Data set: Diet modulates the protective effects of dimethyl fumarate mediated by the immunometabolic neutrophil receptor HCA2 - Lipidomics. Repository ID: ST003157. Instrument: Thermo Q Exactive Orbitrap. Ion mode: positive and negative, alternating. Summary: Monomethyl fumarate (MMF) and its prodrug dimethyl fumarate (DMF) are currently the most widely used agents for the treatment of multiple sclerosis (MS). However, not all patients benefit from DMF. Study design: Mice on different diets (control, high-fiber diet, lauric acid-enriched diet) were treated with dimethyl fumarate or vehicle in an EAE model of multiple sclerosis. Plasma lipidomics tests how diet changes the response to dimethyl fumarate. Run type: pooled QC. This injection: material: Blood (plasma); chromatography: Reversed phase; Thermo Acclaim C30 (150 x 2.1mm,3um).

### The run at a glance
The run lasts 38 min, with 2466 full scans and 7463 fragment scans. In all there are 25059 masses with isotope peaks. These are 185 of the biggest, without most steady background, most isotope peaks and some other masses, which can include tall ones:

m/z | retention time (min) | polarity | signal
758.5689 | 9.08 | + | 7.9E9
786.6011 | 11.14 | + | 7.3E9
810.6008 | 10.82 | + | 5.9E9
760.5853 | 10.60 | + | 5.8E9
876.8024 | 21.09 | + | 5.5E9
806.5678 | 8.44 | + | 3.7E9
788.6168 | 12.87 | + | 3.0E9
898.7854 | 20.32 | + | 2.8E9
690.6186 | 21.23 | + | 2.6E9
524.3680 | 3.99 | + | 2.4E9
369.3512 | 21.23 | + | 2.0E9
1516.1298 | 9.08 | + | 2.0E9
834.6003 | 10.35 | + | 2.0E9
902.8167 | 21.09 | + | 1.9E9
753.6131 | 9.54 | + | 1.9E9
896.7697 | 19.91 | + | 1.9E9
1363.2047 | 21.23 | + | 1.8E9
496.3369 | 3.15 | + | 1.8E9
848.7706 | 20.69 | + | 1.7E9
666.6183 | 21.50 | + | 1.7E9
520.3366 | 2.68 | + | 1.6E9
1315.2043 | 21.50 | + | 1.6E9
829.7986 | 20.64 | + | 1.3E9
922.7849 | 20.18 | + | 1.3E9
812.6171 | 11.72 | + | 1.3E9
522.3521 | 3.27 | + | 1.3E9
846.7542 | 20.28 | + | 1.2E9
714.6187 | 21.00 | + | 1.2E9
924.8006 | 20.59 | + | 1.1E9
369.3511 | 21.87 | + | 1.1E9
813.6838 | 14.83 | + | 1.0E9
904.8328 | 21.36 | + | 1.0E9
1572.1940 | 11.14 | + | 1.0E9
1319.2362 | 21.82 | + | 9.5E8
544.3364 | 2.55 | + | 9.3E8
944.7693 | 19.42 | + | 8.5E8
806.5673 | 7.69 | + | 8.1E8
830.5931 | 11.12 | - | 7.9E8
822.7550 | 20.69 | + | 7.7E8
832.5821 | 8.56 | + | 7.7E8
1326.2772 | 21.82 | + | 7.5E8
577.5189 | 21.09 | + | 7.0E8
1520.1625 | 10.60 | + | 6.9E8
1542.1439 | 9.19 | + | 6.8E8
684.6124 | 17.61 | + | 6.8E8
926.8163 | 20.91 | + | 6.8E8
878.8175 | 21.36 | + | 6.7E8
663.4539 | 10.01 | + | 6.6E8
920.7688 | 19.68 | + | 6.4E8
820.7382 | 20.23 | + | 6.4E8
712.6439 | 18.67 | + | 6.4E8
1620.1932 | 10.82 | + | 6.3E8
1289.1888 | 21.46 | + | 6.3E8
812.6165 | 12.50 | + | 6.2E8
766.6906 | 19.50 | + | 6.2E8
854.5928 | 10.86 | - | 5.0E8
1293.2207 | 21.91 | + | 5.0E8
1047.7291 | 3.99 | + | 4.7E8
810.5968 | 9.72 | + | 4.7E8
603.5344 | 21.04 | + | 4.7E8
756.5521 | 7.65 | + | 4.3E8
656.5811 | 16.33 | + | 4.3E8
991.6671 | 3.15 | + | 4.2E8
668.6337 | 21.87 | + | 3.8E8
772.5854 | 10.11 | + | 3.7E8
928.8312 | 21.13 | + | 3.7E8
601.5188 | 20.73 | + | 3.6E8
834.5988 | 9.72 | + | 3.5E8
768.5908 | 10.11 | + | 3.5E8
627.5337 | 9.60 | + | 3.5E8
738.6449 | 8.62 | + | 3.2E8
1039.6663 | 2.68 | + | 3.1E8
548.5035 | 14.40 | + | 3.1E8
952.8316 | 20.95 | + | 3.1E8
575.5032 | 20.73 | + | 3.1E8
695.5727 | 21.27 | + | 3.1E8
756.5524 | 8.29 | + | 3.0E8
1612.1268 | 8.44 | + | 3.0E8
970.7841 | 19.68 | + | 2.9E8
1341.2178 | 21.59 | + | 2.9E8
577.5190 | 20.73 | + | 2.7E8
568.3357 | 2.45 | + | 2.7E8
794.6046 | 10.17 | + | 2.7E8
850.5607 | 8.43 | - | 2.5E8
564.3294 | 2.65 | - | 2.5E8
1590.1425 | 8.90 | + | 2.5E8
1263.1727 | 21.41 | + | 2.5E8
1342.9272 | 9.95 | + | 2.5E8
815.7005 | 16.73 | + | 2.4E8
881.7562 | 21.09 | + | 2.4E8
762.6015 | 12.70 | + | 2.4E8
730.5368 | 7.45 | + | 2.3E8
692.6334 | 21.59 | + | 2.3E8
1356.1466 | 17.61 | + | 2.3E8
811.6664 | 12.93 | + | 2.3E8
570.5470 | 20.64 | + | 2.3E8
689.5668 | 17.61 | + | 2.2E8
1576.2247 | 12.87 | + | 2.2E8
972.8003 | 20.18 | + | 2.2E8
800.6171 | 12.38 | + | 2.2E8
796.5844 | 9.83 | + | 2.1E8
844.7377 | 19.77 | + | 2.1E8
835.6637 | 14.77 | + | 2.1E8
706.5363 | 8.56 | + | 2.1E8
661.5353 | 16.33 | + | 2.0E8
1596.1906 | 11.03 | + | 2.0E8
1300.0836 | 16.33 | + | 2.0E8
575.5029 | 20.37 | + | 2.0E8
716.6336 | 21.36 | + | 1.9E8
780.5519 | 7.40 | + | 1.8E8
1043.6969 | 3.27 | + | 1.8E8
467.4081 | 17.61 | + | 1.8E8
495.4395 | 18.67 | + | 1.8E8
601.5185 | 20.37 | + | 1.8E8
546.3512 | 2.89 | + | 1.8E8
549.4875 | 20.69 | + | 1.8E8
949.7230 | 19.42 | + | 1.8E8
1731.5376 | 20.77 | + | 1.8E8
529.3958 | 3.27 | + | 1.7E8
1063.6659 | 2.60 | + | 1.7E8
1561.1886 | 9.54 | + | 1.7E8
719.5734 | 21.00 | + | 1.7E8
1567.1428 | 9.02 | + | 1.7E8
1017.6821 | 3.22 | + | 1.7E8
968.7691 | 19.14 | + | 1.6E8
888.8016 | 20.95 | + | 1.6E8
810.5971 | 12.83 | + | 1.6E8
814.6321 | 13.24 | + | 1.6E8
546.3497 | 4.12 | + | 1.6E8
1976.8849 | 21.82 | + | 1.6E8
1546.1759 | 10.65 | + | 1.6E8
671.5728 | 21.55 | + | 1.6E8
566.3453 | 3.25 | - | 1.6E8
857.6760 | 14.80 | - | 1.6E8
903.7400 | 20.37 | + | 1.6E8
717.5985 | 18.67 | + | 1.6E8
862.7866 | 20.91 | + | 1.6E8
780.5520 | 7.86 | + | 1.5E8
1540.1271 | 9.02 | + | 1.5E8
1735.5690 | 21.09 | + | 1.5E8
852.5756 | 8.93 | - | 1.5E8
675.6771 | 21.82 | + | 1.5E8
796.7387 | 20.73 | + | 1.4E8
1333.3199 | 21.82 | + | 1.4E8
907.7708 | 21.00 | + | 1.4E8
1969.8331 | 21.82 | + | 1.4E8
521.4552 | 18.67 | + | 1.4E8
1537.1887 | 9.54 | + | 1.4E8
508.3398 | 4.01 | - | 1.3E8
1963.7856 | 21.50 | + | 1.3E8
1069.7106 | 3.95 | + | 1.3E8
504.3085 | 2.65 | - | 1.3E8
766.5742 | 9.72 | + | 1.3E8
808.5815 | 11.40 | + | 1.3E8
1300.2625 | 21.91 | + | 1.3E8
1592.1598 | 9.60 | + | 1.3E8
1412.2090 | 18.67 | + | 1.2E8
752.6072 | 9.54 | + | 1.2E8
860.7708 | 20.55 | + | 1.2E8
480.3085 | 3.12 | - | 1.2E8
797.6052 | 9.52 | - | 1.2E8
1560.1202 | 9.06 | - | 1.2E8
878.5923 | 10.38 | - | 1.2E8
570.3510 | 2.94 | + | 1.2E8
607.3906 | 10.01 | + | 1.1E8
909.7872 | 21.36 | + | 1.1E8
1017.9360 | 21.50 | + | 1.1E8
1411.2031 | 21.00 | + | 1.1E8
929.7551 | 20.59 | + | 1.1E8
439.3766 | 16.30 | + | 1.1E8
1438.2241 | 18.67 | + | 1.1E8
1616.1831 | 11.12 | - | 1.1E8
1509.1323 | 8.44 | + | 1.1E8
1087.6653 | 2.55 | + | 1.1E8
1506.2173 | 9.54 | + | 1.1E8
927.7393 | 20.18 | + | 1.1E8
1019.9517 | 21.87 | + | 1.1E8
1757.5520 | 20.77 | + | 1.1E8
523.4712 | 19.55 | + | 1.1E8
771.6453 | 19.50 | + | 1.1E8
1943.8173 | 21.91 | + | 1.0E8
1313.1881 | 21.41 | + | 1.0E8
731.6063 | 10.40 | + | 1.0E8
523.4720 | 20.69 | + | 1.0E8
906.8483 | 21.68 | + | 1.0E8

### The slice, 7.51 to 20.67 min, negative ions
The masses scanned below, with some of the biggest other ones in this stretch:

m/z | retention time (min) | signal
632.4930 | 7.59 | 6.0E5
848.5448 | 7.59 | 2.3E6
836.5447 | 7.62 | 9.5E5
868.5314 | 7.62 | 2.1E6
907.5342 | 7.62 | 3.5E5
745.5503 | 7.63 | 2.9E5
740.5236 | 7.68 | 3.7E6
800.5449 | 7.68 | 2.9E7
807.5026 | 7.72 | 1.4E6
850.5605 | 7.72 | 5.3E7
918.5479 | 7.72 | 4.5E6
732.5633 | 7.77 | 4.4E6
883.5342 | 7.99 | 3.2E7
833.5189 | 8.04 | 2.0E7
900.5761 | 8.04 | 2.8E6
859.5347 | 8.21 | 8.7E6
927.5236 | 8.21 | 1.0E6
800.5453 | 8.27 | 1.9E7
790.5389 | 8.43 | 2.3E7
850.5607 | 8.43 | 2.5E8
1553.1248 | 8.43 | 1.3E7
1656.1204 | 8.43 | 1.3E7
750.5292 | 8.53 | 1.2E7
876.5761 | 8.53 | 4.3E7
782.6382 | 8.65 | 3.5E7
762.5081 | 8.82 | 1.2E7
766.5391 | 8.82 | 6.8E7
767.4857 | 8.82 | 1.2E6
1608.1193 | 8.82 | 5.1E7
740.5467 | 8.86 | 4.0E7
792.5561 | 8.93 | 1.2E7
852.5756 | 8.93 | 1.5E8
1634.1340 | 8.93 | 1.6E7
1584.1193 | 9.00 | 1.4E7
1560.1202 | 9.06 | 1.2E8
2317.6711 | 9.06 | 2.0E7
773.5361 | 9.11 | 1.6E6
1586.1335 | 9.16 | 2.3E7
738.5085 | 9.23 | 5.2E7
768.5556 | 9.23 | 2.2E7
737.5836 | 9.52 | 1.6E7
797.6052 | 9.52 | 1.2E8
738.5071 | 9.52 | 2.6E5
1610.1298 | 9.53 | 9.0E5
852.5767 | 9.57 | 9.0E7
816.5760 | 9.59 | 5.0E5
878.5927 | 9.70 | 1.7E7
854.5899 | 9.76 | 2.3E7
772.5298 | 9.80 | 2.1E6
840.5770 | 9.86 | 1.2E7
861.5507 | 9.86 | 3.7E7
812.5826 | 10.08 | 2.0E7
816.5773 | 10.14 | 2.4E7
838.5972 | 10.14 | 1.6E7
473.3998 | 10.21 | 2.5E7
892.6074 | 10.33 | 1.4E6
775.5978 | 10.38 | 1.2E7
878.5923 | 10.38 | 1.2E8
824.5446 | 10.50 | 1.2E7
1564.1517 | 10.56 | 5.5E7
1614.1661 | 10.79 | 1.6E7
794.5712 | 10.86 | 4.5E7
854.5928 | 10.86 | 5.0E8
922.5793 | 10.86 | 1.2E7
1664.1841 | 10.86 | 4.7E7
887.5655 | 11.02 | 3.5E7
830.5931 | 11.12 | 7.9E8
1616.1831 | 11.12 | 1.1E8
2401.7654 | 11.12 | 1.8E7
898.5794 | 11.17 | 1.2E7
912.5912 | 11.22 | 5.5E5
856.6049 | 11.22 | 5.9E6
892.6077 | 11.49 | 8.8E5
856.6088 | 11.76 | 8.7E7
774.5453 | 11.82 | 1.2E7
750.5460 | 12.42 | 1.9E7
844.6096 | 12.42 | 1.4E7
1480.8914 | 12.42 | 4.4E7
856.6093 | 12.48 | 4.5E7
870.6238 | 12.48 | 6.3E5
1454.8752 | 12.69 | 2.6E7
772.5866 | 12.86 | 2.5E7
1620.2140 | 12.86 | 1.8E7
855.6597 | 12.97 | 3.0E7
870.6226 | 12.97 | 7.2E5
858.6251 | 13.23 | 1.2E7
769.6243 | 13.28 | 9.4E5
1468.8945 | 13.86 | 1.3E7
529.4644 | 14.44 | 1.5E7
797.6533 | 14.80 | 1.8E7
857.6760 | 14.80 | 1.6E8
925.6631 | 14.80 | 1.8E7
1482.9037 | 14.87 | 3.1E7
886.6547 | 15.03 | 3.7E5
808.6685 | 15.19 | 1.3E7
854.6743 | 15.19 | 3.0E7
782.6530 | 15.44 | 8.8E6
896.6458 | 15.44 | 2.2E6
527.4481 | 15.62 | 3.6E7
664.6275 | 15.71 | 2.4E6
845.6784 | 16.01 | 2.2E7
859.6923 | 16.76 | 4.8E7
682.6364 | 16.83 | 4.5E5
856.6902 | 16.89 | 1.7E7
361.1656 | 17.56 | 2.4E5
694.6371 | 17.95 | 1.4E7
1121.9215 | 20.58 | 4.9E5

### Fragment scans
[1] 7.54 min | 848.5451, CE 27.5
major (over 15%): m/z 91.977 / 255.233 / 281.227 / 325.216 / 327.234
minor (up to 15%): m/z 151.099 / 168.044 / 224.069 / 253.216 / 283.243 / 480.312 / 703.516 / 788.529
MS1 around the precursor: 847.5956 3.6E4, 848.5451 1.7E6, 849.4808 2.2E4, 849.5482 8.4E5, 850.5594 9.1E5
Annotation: [M+HCOO]- of PC 16:1_22:6, C46H78NO8P (rule-based lipid annotation). Chain lengths come from the fragments; sn-positions and double-bond positions are open.
Assigned peaks: 151.099 = C6H15O4-; 168.044 = C4H11NO4P-; 224.069 = C7H15NO5P-; 253.216 = C16H29O2-; 255.233 = C16H31O2-; 283.243 = C21H31-; 788.529 = C45H75NO8P- (loss of C2H4O2)

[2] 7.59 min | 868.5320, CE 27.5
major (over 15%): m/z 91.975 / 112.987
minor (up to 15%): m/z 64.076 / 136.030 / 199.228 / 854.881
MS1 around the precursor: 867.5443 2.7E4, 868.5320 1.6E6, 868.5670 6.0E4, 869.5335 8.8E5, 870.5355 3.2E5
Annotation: Composition C44H80NNaO12P-; not identified further. Another ion of the same compound would help confirm this.

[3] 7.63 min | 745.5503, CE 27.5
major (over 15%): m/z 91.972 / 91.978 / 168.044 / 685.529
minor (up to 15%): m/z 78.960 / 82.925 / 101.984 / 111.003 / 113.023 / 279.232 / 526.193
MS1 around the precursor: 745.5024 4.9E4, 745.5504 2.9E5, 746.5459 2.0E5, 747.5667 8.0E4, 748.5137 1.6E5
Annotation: SM 34:2;O2, C39H77N2O6P, [M+HCOO]-; sphingomyelin by its class-specific fragments.
Assigned peaks: 78.960 = O3P-; 101.984 = C2NO4-; 168.044 = C4H11NO4P-; 685.529 = C38H74N2O6P- (loss of C2H4O2)

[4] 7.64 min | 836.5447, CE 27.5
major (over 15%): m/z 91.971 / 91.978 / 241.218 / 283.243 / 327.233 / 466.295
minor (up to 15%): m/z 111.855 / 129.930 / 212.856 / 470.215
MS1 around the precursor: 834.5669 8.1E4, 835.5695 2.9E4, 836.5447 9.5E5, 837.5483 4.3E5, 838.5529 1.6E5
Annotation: Composition C46H79NO10P-; not identified further. Class: Glycerophospholipids.
Assigned peaks: 241.218 = C15H29O2-; 283.243 = C21H31-; 470.215 = C19H37NO10P-

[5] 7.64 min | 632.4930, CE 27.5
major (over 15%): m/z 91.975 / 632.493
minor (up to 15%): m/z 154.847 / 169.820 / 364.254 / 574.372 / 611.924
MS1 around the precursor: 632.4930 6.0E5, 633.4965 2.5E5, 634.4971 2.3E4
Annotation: Tentative formulas, best first: C35H70NO6S-, score 0.32. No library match.

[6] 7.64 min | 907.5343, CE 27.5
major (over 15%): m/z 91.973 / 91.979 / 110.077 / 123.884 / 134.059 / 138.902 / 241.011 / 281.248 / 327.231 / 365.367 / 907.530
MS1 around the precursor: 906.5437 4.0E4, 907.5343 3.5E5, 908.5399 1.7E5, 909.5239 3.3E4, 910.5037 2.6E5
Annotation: The fragments point to phosphatidylinositol: PI 18:1_22:6, C49H81O13P, [M-H]-.
Assigned peaks: 241.011 = C6H10O8P-; 281.248 = C18H33O2-; 327.231 = C15H36O5P-; 907.530 = C49H80O13P- precursor

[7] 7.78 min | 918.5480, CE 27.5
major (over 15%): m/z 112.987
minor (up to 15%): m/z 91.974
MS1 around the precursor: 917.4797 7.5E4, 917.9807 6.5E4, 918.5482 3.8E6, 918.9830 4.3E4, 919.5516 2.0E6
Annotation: Composition C48H82NNaO12P-; not identified further. Another ion of the same compound would help confirm this.

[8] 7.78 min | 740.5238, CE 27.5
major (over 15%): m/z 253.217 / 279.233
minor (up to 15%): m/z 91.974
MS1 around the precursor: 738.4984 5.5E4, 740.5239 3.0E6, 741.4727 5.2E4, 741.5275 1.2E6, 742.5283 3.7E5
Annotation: Ion C41H75NO8P-, likely [M-H]- of C41H76NO8P; structure open. Class: Glycerophospholipids.
Assigned peaks: 253.217 = C16H29O2-; 279.233 = C18H31O2-

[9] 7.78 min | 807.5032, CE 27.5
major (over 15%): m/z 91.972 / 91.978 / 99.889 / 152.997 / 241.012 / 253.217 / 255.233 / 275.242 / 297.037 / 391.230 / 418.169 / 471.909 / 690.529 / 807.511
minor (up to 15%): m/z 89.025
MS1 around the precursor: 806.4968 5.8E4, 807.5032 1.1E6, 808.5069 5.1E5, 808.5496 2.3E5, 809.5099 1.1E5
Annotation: PI 16:0_16:1, C41H77O13P, [M-H]-; phosphatidylinositol by its class-specific fragments.
Assigned peaks: 89.025 = C3H5O3-; 152.997 = C3H6O5P-; 241.012 = C6H10O8P-; 253.217 = C16H29O2-; 255.233 = C16H31O2-; 807.511 = C41H76O13P- precursor

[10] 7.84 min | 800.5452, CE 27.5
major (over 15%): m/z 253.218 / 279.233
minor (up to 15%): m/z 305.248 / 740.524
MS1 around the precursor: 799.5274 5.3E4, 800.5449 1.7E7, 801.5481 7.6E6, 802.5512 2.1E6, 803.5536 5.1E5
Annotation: Level 3: PC 16:1_18:2 | C42H78NO8P | [M+HCOO]-. Double-bond positions are not determined.
Assigned peaks: 253.218 = C16H29O2-; 279.233 = C18H31O2-; 305.248 = C20H33O2-; 740.524 = C41H75NO8P- (loss of C2H4O2)

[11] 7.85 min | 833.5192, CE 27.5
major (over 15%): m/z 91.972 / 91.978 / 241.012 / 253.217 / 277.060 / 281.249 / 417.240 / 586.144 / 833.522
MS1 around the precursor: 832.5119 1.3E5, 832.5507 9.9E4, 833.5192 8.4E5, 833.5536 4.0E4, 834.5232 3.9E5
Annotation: Level 3: PI 16:1_18:1 | C43H79O13P | [M-H]-. Double-bond positions are not determined.
Assigned peaks: 241.012 = C6H10O8P-; 253.217 = C16H29O2-; 281.249 = C18H33O2-; 417.240 = C21H38O6P-; 833.522 = C43H78O13P- precursor

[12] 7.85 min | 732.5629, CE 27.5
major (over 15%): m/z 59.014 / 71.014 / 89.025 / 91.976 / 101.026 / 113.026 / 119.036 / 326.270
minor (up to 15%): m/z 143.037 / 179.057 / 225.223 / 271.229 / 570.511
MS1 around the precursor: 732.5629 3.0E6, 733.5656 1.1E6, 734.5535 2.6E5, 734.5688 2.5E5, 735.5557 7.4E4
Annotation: Lipid HexCer 34:0;O4 (C40H79NO10, [M-H]-); chains and positions are not fixed.
Assigned peaks: 59.014 = C2H3O2-; 71.014 = C3H3O2-; 89.025 = C3H5O3-; 101.026 = C4H5O3-; 113.026 = C5H5O3-; 119.036 = C4H7O4-; 143.037 = C6H7O4-; 179.057 = C6H11O6-; 225.223 = C15H29O-; 271.229 = C16H31O3-; 326.270 = C19H36NO3-; 570.511 = C34H68NO5- (loss of C6H10O5)

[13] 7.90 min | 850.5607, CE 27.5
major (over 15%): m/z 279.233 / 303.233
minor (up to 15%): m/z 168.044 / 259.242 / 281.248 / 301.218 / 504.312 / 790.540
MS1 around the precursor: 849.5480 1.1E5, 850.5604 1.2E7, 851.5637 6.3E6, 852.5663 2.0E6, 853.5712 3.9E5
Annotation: Lipid: PC 18:2_20:4 (C46H80NO8P, [M+HCOO]-). Chain lengths come from the fragments; sn-positions and double-bond positions are open.
Assigned peaks: 168.044 = C4H11NO4P-; 259.242 = C19H31-; 279.233 = C18H31O2-; 281.248 = C18H33O2-; 301.218 = C20H29O2-; 303.233 = C20H31O2-; 504.312 = C25H47NO7P-; 790.540 = C45H77NO8P- (loss of C2H4O2)

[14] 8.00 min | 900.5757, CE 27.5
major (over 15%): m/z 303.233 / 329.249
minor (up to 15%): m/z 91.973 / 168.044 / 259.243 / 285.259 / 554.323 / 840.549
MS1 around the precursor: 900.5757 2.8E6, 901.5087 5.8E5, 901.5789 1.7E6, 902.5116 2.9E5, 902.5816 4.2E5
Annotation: phosphatidylcholine; PC 20:4_22:5; C50H82NO8P; [M+HCOO]-.
Assigned peaks: 168.044 = C4H11NO4P-; 259.243 = C19H31-; 285.259 = C21H33-; 303.233 = C20H31O2-; 329.249 = C22H33O2-

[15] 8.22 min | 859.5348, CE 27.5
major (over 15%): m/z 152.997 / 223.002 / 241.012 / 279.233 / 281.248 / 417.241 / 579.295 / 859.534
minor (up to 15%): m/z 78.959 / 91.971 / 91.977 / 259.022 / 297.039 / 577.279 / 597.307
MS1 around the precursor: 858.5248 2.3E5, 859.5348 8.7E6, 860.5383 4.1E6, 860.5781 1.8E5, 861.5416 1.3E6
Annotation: Lipid: PI 18:1_18:2 (C45H81O13P, [M-H]-). Double-bond positions are not determined.
Assigned peaks: 78.959 = O3P-; 152.997 = C3H6O5P-; 223.002 = C6H8O7P-; 241.012 = C6H10O8P-; 259.022 = C6H12O9P-; 279.233 = C18H31O2-; 281.248 = C18H33O2-; 417.241 = C21H38O6P-; 577.279 = C27H46O11P-; 579.295 = C27H48O11P-; 597.307 = C27H50O12P-; 859.534 = C45H80O13P- precursor

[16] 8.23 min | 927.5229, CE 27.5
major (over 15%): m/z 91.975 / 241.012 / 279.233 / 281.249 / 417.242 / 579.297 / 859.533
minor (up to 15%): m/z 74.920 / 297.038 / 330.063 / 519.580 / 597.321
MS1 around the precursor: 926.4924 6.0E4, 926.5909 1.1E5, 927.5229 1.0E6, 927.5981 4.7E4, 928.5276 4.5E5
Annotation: Elutes with scan 15, and the two masses fit one molecule, C45H81O13P, as [M-H]- there and [M-H+HCOONa]- here. Lipid PI 36:3 (C45H81O13P, [M-H+HCOONa]-); chains and positions are not fixed. Another ion of the same compound would help confirm this.
Assigned peaks: 281.249 = C18H33O2-

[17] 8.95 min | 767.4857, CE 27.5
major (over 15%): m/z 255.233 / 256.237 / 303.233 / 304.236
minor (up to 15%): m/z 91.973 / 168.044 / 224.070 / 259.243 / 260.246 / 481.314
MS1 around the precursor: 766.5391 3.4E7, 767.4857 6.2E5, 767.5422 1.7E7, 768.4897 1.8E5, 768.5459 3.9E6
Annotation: Composition C42H72O10P-; not identified further. Class: Glycerophospholipids.
Assigned peaks: 255.233 = C16H31O2-; 259.243 = C19H31-; 303.233 = C20H31O2-; 481.314 = C27H46O5P-

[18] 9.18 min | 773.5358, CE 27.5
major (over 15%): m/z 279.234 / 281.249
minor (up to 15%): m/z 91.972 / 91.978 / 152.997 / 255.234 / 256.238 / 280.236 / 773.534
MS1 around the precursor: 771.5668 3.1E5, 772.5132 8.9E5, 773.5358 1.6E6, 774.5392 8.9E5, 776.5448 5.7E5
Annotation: Lipid: PG 18:1_18:1 (C42H79O10P, [M-H]-). Chain lengths come from the fragments; sn-positions and double-bond positions are open.
Assigned peaks: 152.997 = C3H6O5P-; 255.234 = C16H31O2-; 279.234 = C18H31O2-; 281.249 = C18H33O2-; 773.534 = C42H78O10P- precursor

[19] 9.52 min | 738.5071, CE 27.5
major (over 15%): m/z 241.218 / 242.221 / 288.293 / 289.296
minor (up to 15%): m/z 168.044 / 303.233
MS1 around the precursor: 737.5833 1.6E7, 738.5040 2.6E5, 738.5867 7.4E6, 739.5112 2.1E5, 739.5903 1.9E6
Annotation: Ion C41H73NO8P-, likely [M-H]- of C41H74NO8P; structure open. Class: Glycerophospholipids.
Assigned peaks: 168.044 = C4H11NO4P-; 241.218 = C15H29O2-; 288.293 = C17H38NO2-; 303.233 = C20H31O2-

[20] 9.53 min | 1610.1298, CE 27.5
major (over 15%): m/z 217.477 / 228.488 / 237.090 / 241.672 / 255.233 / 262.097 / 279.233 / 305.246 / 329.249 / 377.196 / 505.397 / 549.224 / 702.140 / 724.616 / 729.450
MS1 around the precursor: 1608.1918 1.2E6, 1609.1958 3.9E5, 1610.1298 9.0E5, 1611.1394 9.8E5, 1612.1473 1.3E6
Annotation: Tentatively the lipid PC 38:6 (C46H80NO8P, [2M-H]-). Another ion of the same compound would help confirm this.
Assigned peaks: 255.233 = C16H31O2-; 279.233 = C18H31O2-; 305.246 = C15H33N2O4-

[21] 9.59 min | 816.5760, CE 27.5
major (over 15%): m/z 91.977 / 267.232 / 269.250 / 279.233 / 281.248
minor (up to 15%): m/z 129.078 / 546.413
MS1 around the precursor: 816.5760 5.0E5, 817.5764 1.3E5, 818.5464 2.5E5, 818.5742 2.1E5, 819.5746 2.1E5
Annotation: Composition C44H83NO10P-; not identified further. Class: Glycerophospholipids.
Assigned peaks: 267.232 = C17H31O2-; 269.250 = C17H33O2-; 279.233 = C18H31O2-; 281.248 = C18H33O2-

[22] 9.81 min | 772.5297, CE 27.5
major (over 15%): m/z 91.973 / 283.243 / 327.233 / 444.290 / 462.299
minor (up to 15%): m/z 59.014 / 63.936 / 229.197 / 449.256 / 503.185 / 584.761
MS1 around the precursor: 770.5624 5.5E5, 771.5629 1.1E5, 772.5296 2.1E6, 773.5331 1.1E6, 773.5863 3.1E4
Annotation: Composition C45H75NO7P-; not identified further. Class: Glycerophospholipids.
Assigned peaks: 59.014 = C2H3O2-; 229.197 = C17H25-; 283.243 = C21H31-; 444.290 = C23H43NO5P-; 462.299 = C23H45NO6P-

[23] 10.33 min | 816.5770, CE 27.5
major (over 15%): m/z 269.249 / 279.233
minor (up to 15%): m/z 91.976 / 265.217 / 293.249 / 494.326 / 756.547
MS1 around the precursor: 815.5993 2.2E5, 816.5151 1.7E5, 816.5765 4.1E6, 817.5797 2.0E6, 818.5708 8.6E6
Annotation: Best ion formula, uncertain: C44H83NO10P-.
Assigned peaks: 265.217 = C17H29O2-; 269.249 = C17H33O2-; 279.233 = C18H31O2-; 293.249 = C19H33O2-; 494.326 = C24H49NO7P-

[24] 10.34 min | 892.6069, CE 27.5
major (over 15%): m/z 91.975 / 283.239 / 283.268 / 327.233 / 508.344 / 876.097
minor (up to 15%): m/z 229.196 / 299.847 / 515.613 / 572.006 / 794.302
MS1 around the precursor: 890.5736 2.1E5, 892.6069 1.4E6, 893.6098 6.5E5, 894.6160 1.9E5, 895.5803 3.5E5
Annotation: Lipid PC 40:6 (C48H84NO8P, [M+CH3COO]-); chains and positions are not fixed.
Assigned peaks: 229.196 = C17H25-

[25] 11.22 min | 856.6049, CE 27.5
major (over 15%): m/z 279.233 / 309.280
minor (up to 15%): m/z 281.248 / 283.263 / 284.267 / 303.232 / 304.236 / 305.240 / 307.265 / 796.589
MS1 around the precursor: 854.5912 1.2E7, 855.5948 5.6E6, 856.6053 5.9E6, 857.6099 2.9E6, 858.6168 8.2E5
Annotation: [M+HCOO]- of PC 18:2_20:1, C46H86NO8P (rule-based lipid annotation). Chain lengths come from the fragments; sn-positions and double-bond positions are open.
Assigned peaks: 279.233 = C18H31O2-; 281.248 = C18H33O2-; 283.263 = C18H35O2-; 303.232 = C20H31O2-; 307.265 = C20H35O2-; 309.280 = C20H37O2-; 796.589 = C45H83NO8P- (loss of C2H4O2)

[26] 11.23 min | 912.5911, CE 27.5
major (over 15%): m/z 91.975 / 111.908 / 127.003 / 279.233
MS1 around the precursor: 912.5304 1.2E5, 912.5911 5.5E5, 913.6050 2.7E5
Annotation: Best ion formula, uncertain: C47H88NNaO12P-. Another ion of the same compound would help confirm this.
Assigned peaks: 127.003 = C3H4NaO4-

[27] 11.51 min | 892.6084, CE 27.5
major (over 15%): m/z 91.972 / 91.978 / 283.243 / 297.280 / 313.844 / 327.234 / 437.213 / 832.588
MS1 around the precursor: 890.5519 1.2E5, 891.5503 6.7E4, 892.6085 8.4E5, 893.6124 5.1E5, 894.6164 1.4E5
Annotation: Level 3: PC 19:0_22:6 | C49H86NO8P | [M+HCOO]-. Double-bond positions are not determined.
Assigned peaks: 283.243 = C21H31-; 297.280 = C19H37O2-; 327.234 = C22H31O2-; 832.588 = C48H83NO8P- (loss of C2H4O2)

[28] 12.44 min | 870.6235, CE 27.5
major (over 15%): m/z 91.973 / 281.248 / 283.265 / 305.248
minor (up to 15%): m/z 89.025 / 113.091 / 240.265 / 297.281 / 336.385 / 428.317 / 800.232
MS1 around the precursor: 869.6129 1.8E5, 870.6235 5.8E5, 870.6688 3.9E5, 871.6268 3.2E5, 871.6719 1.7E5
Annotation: Composition C48H89NO10P-; not identified further. Class: Glycerophospholipids.
Assigned peaks: 89.025 = C3H5O3-; 281.248 = C18H33O2-; 283.265 = C18H35O2-; 297.281 = C19H37O2-; 305.248 = C20H33O2-

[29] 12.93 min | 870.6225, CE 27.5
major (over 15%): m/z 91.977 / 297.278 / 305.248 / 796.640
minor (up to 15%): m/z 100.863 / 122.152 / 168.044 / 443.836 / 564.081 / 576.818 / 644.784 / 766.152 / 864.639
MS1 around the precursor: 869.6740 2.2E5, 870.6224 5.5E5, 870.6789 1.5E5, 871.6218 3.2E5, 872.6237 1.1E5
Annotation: Ion C48H89NO10P-, likely [M+HCOO]- of C47H88NO8P; structure open. Class: Glycerophospholipids. A better scan would help confirm this.
Assigned peaks: 168.044 = C4H11NO4P-; 305.248 = C20H33O2-; 796.640 = C47H89O7P-•

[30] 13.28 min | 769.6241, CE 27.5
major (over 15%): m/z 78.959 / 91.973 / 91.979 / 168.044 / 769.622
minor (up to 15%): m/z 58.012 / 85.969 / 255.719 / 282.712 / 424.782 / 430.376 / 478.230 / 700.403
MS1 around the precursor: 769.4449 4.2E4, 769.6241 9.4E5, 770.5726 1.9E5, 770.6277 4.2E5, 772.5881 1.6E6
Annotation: Composition C44H86N2O6P-; not identified further. Another ion of the same compound would help confirm this.
Assigned peaks: 78.959 = O3P-; 168.044 = C4H11NO4P-; 769.622 = C44H86N2O6P- precursor

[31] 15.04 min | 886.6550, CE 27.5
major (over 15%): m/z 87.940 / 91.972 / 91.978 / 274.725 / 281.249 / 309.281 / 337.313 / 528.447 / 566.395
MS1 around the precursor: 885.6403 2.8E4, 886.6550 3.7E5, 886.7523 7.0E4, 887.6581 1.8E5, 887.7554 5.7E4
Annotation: Composition C49H93NO10P-; not identified further. Class: Glycerophospholipids.
Assigned peaks: 281.249 = C18H33O2-; 309.281 = C20H37O2-; 337.313 = C22H41O2-

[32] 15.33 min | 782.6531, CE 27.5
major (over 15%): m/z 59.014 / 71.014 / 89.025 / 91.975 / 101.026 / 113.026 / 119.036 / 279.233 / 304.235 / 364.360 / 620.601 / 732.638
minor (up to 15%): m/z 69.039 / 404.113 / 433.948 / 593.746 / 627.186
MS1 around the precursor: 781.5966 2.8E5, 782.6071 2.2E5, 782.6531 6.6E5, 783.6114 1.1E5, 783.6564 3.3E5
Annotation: Likely the lipid HexCer 40:1;O2 (C46H89NO8, [M-H]-).
Assigned peaks: 59.014 = C2H3O2-; 71.014 = C3H3O2-; 89.025 = C3H5O3-; 101.026 = C4H5O3-; 113.026 = C5H5O3-; 119.036 = C4H7O4-; 279.233 = C18H31O2-; 364.360 = C24H46NO-; 620.601 = C40H78NO3- (loss of C6H10O5); 732.638 = C42H86NO8- (loss of C4H2)

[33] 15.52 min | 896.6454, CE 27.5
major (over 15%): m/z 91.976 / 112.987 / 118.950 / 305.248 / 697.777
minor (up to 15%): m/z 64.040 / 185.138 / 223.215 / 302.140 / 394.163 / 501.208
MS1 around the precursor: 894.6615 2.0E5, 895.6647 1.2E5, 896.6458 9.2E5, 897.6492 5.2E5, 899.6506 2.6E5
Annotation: Appears at about the same time as scan 32, and the two masses fit one molecule, C46H89NO8, as [M-H]- there and [M+CF3COO]- here. Lipid HexCer 40:1;O2 (C46H89NO8, [M+CF3COO]-); chains and positions are not fixed. Another ion of the same compound would help confirm this.
Assigned peaks: 64.040 = CH6NO2-; 112.987 = C2F3O2-

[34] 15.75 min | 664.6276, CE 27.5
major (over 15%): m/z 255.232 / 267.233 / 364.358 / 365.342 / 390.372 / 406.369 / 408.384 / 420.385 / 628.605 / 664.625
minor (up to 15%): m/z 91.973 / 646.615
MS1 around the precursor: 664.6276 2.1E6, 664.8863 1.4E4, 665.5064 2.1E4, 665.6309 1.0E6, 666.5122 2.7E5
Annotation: Composition C42H82NO4-; not identified further. Class: Sphingolipids.
Assigned peaks: 267.233 = C17H31O2-; 364.358 = C24H46NO-; 365.342 = C24H45O2-; 406.369 = C26H48NO2-; 408.384 = C26H50NO2-; 420.385 = C27H50NO2-; 628.605 = C42H78NO2- (loss of 2 H2O); 646.615 = C42H80NO3- (loss of H2O); 664.625 = C42H82NO4- precursor

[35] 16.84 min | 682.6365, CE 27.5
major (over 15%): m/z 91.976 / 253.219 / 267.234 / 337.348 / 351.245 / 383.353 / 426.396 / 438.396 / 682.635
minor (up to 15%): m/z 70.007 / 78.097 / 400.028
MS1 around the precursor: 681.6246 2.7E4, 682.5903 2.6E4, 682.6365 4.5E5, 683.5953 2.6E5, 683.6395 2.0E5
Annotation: Composition C42H84NO5-; not identified further. Class: Sphingolipids.
Assigned peaks: 253.219 = C16H29O2-; 267.234 = C17H31O2-; 337.348 = C23H45O-; 383.353 = C24H47O3-; 426.396 = C26H52NO3-; 438.396 = C27H52NO3-; 682.635 = C42H84NO5- precursor

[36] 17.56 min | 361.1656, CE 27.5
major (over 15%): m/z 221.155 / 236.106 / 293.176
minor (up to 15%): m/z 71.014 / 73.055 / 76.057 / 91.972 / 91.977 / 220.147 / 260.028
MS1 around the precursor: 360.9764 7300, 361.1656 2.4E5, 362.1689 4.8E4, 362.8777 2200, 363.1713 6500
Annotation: Formula only (level 4): C20H26O6, [M-H]-.
Assigned peaks: 71.014 = C3H3O2-; 221.155 = C14H21O2- (loss of C6H4O4); 236.106 = C13H16O4-•

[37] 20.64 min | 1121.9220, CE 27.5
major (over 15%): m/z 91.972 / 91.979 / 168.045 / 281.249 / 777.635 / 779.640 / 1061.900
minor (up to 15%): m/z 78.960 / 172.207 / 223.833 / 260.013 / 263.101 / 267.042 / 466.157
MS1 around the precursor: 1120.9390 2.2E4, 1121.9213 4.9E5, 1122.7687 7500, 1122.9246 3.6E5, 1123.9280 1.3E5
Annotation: Mass differences fit C2H4O2 to 1061.900. Fragments with one fitting formula: 172.207 C11H26N-. Formula: undetermined. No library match.

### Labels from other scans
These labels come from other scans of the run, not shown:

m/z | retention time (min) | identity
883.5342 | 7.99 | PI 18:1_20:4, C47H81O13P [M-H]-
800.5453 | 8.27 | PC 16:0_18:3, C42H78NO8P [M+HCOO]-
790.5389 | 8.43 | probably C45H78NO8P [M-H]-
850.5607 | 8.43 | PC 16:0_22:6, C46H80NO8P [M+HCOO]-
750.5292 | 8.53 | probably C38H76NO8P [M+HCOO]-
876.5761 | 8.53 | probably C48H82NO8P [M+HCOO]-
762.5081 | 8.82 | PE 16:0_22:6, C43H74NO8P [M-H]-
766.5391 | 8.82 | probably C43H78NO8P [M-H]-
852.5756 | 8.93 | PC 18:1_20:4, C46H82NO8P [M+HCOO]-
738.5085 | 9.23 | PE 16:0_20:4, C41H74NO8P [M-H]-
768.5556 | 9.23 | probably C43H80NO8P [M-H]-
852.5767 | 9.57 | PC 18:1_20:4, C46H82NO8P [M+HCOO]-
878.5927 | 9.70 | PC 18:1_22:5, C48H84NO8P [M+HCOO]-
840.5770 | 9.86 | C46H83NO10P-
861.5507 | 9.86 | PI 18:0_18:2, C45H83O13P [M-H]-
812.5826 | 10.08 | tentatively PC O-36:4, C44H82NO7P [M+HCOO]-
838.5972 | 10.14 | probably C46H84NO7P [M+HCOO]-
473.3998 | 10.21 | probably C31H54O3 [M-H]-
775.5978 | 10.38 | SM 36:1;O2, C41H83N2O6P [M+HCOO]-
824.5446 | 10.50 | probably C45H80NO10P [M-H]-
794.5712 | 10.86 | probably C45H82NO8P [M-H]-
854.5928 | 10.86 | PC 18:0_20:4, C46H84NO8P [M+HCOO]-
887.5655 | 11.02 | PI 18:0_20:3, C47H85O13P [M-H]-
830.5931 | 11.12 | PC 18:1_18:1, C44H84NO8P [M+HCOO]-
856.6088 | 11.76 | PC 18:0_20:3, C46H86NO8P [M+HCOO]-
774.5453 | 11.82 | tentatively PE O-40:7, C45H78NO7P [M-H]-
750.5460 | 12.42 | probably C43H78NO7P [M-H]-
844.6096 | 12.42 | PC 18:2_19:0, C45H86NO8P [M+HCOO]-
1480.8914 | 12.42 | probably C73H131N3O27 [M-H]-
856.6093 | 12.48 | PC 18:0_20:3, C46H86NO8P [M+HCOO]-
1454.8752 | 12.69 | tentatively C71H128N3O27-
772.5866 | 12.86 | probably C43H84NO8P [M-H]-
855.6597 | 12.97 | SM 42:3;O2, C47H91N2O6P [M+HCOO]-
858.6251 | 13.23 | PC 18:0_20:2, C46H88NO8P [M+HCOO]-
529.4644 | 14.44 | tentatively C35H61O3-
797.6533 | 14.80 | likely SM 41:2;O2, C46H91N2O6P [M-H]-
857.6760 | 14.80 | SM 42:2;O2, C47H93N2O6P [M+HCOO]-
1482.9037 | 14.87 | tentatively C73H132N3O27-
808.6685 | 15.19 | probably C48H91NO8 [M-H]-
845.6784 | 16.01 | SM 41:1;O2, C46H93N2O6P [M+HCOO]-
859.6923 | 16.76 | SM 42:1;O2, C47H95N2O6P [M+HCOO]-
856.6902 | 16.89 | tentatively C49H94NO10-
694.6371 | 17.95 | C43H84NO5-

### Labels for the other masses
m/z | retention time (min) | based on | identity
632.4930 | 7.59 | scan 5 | unlabelled
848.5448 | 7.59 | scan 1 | PC 16:1_22:6, C46H78NO8P [M+HCOO]-
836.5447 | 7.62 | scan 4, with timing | C46H79NO10P-, though it may just be [M-H+CH3COONa]- of the molecule that gives 800.5449 (PC 16:1_18:2)
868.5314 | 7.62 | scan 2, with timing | probably [M+HCOO+HCOONa]- of the molecule that gives 800.5449 (PC 16:1_18:2)
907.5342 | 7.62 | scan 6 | PI 18:1_22:6, C49H81O13P [M-H]-
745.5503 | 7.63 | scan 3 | SM 34:2;O2, C39H77N2O6P [M+HCOO]-
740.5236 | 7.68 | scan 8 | probably C41H76NO8P [M-H]-
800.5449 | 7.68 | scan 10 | PC 16:1_18:2, C42H78NO8P [M+HCOO]-
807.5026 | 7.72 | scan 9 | PI 16:0_16:1, C41H77O13P [M-H]-
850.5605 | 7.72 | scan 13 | PC 18:2_20:4, C46H80NO8P [M+HCOO]-
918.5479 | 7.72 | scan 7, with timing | probably [M+HCOO+HCOONa]- of the molecule that gives 850.5605 (PC 18:2_20:4)
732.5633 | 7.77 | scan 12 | HexCer 34:0;O4, C40H79NO10 [M-H]-
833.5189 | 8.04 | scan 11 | PI 16:1_18:1, C43H79O13P [M-H]-
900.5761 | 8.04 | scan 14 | PC 20:4_22:5, C50H82NO8P [M+HCOO]-
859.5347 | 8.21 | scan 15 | PI 18:1_18:2, C45H81O13P [M-H]-
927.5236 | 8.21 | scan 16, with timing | probably [M-H+HCOONa]- of the molecule that gives 859.5347 (PI 18:1_18:2)
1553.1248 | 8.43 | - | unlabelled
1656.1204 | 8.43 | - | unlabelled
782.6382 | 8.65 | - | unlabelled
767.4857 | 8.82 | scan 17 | C42H72O10P-
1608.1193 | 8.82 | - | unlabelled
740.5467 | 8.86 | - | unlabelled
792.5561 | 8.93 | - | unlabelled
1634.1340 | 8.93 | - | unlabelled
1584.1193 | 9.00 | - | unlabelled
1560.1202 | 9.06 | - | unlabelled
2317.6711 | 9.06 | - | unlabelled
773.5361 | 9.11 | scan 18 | PG 18:1_18:1 or its isomer BMP, C42H79O10P [M-H]-
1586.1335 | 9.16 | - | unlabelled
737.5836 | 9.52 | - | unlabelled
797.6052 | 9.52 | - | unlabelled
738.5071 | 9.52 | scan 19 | probably C41H74NO8P [M-H]-
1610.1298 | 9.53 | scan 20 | tentatively PC 38:6, C46H80NO8P [2M-H]-
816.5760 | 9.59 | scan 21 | C44H83NO10P-
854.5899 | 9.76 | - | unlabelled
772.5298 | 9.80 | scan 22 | C45H75NO7P-
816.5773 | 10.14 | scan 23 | tentatively C44H83NO10P-
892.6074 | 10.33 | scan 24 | PC 40:6, C48H84NO8P [M+CH3COO]-
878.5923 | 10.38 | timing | probably [M+HCOO]- of the molecule that gives 892.6074 (PC 40:6)
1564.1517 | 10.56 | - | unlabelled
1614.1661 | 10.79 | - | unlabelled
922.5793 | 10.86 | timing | probably [M+HCOO+HCOONa]- of the molecule that gives 854.5928 (PC 18:0_20:4)
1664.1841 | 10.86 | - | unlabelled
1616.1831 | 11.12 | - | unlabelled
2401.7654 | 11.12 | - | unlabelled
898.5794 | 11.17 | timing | probably [M+HCOO+HCOONa]- of the molecule that gives 830.5931 (PC 18:1_18:1)
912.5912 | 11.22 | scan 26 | tentatively C47H88NNaO12P-
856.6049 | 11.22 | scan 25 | PC 18:2_20:1, C46H86NO8P [M+HCOO]-
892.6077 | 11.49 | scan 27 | PC 19:0_22:6, C49H86NO8P [M+HCOO]-
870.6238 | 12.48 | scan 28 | C48H89NO10P-
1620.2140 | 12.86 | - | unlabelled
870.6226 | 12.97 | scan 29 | probably C47H88NO8P [M+HCOO]-
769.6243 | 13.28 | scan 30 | probably C44H86N2O6P-
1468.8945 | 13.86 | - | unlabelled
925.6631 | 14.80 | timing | probably [M+HCOO+HCOONa]- of the molecule that gives 857.6760 (SM 42:2;O2)
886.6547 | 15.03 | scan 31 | C49H93NO10P-
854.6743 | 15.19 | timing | probably [M+HCOO]- of the molecule that gives 808.6685 (C48H91NO8)
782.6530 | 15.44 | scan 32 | likely HexCer 40:1;O2, C46H89NO8 [M-H]-
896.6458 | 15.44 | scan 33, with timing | probably [M+CF3COO]- of the molecule that gives 782.6530 (likely HexCer 40:1;O2)
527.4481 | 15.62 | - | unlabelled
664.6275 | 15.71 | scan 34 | C42H82NO4-
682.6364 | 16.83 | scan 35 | C42H84NO5-
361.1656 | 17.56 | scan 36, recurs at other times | probably C20H26O6 [M-H]- (perhaps background, or a peak's tail)
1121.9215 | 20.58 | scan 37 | unlabelled

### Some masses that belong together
- At 7.68 min, 2 masses probably come from one molecule, PC 16:1_18:2 (C42H78NO8P): 800.5449 [M+HCOO]- and 868.5314 [M+HCOO+HCOONa]-.
- At 7.72 min, 2 masses probably come from one molecule, PC 18:2_20:4 (C46H80NO8P): 850.5605 [M+HCOO]- and 918.5479 [M+HCOO+HCOONa]-.
- At 8.21 min, 2 masses probably come from one molecule, PI 18:1_18:2 (C45H81O13P): 859.5347 [M-H]- and 927.5236 [M-H+HCOONa]-.
- At 10.33 min, 2 masses probably come from one molecule, PC 40:6 (C48H84NO8P): 892.6074 [M+CH3COO]- and 878.5923 [M+HCOO]-.
- At 10.86 min, 2 masses probably come from one molecule, PC 18:0_20:4 (C46H84NO8P): 854.5928 [M+HCOO]- and 922.5793 [M+HCOO+HCOONa]-.
- At 11.12 min, 2 masses probably come from one molecule, PC 18:1_18:1 (C44H84NO8P): 830.5931 [M+HCOO]- and 898.5794 [M+HCOO+HCOONa]-.
- At 14.80 min, 2 masses probably come from one molecule, SM 42:2;O2 (C47H93N2O6P): 857.6760 [M+HCOO]- and 925.6631 [M+HCOO+HCOONa]-.
- At 15.19 min, 2 masses probably come from one molecule, C48H91NO8: 808.6685 [M-H]- and 854.6743 [M+HCOO]-.
- At 15.44 min, 2 masses probably come from one molecule, likely HexCer 40:1;O2 (C46H89NO8): 782.6530 [M-H]- and 896.6458 [M+CF3COO]-.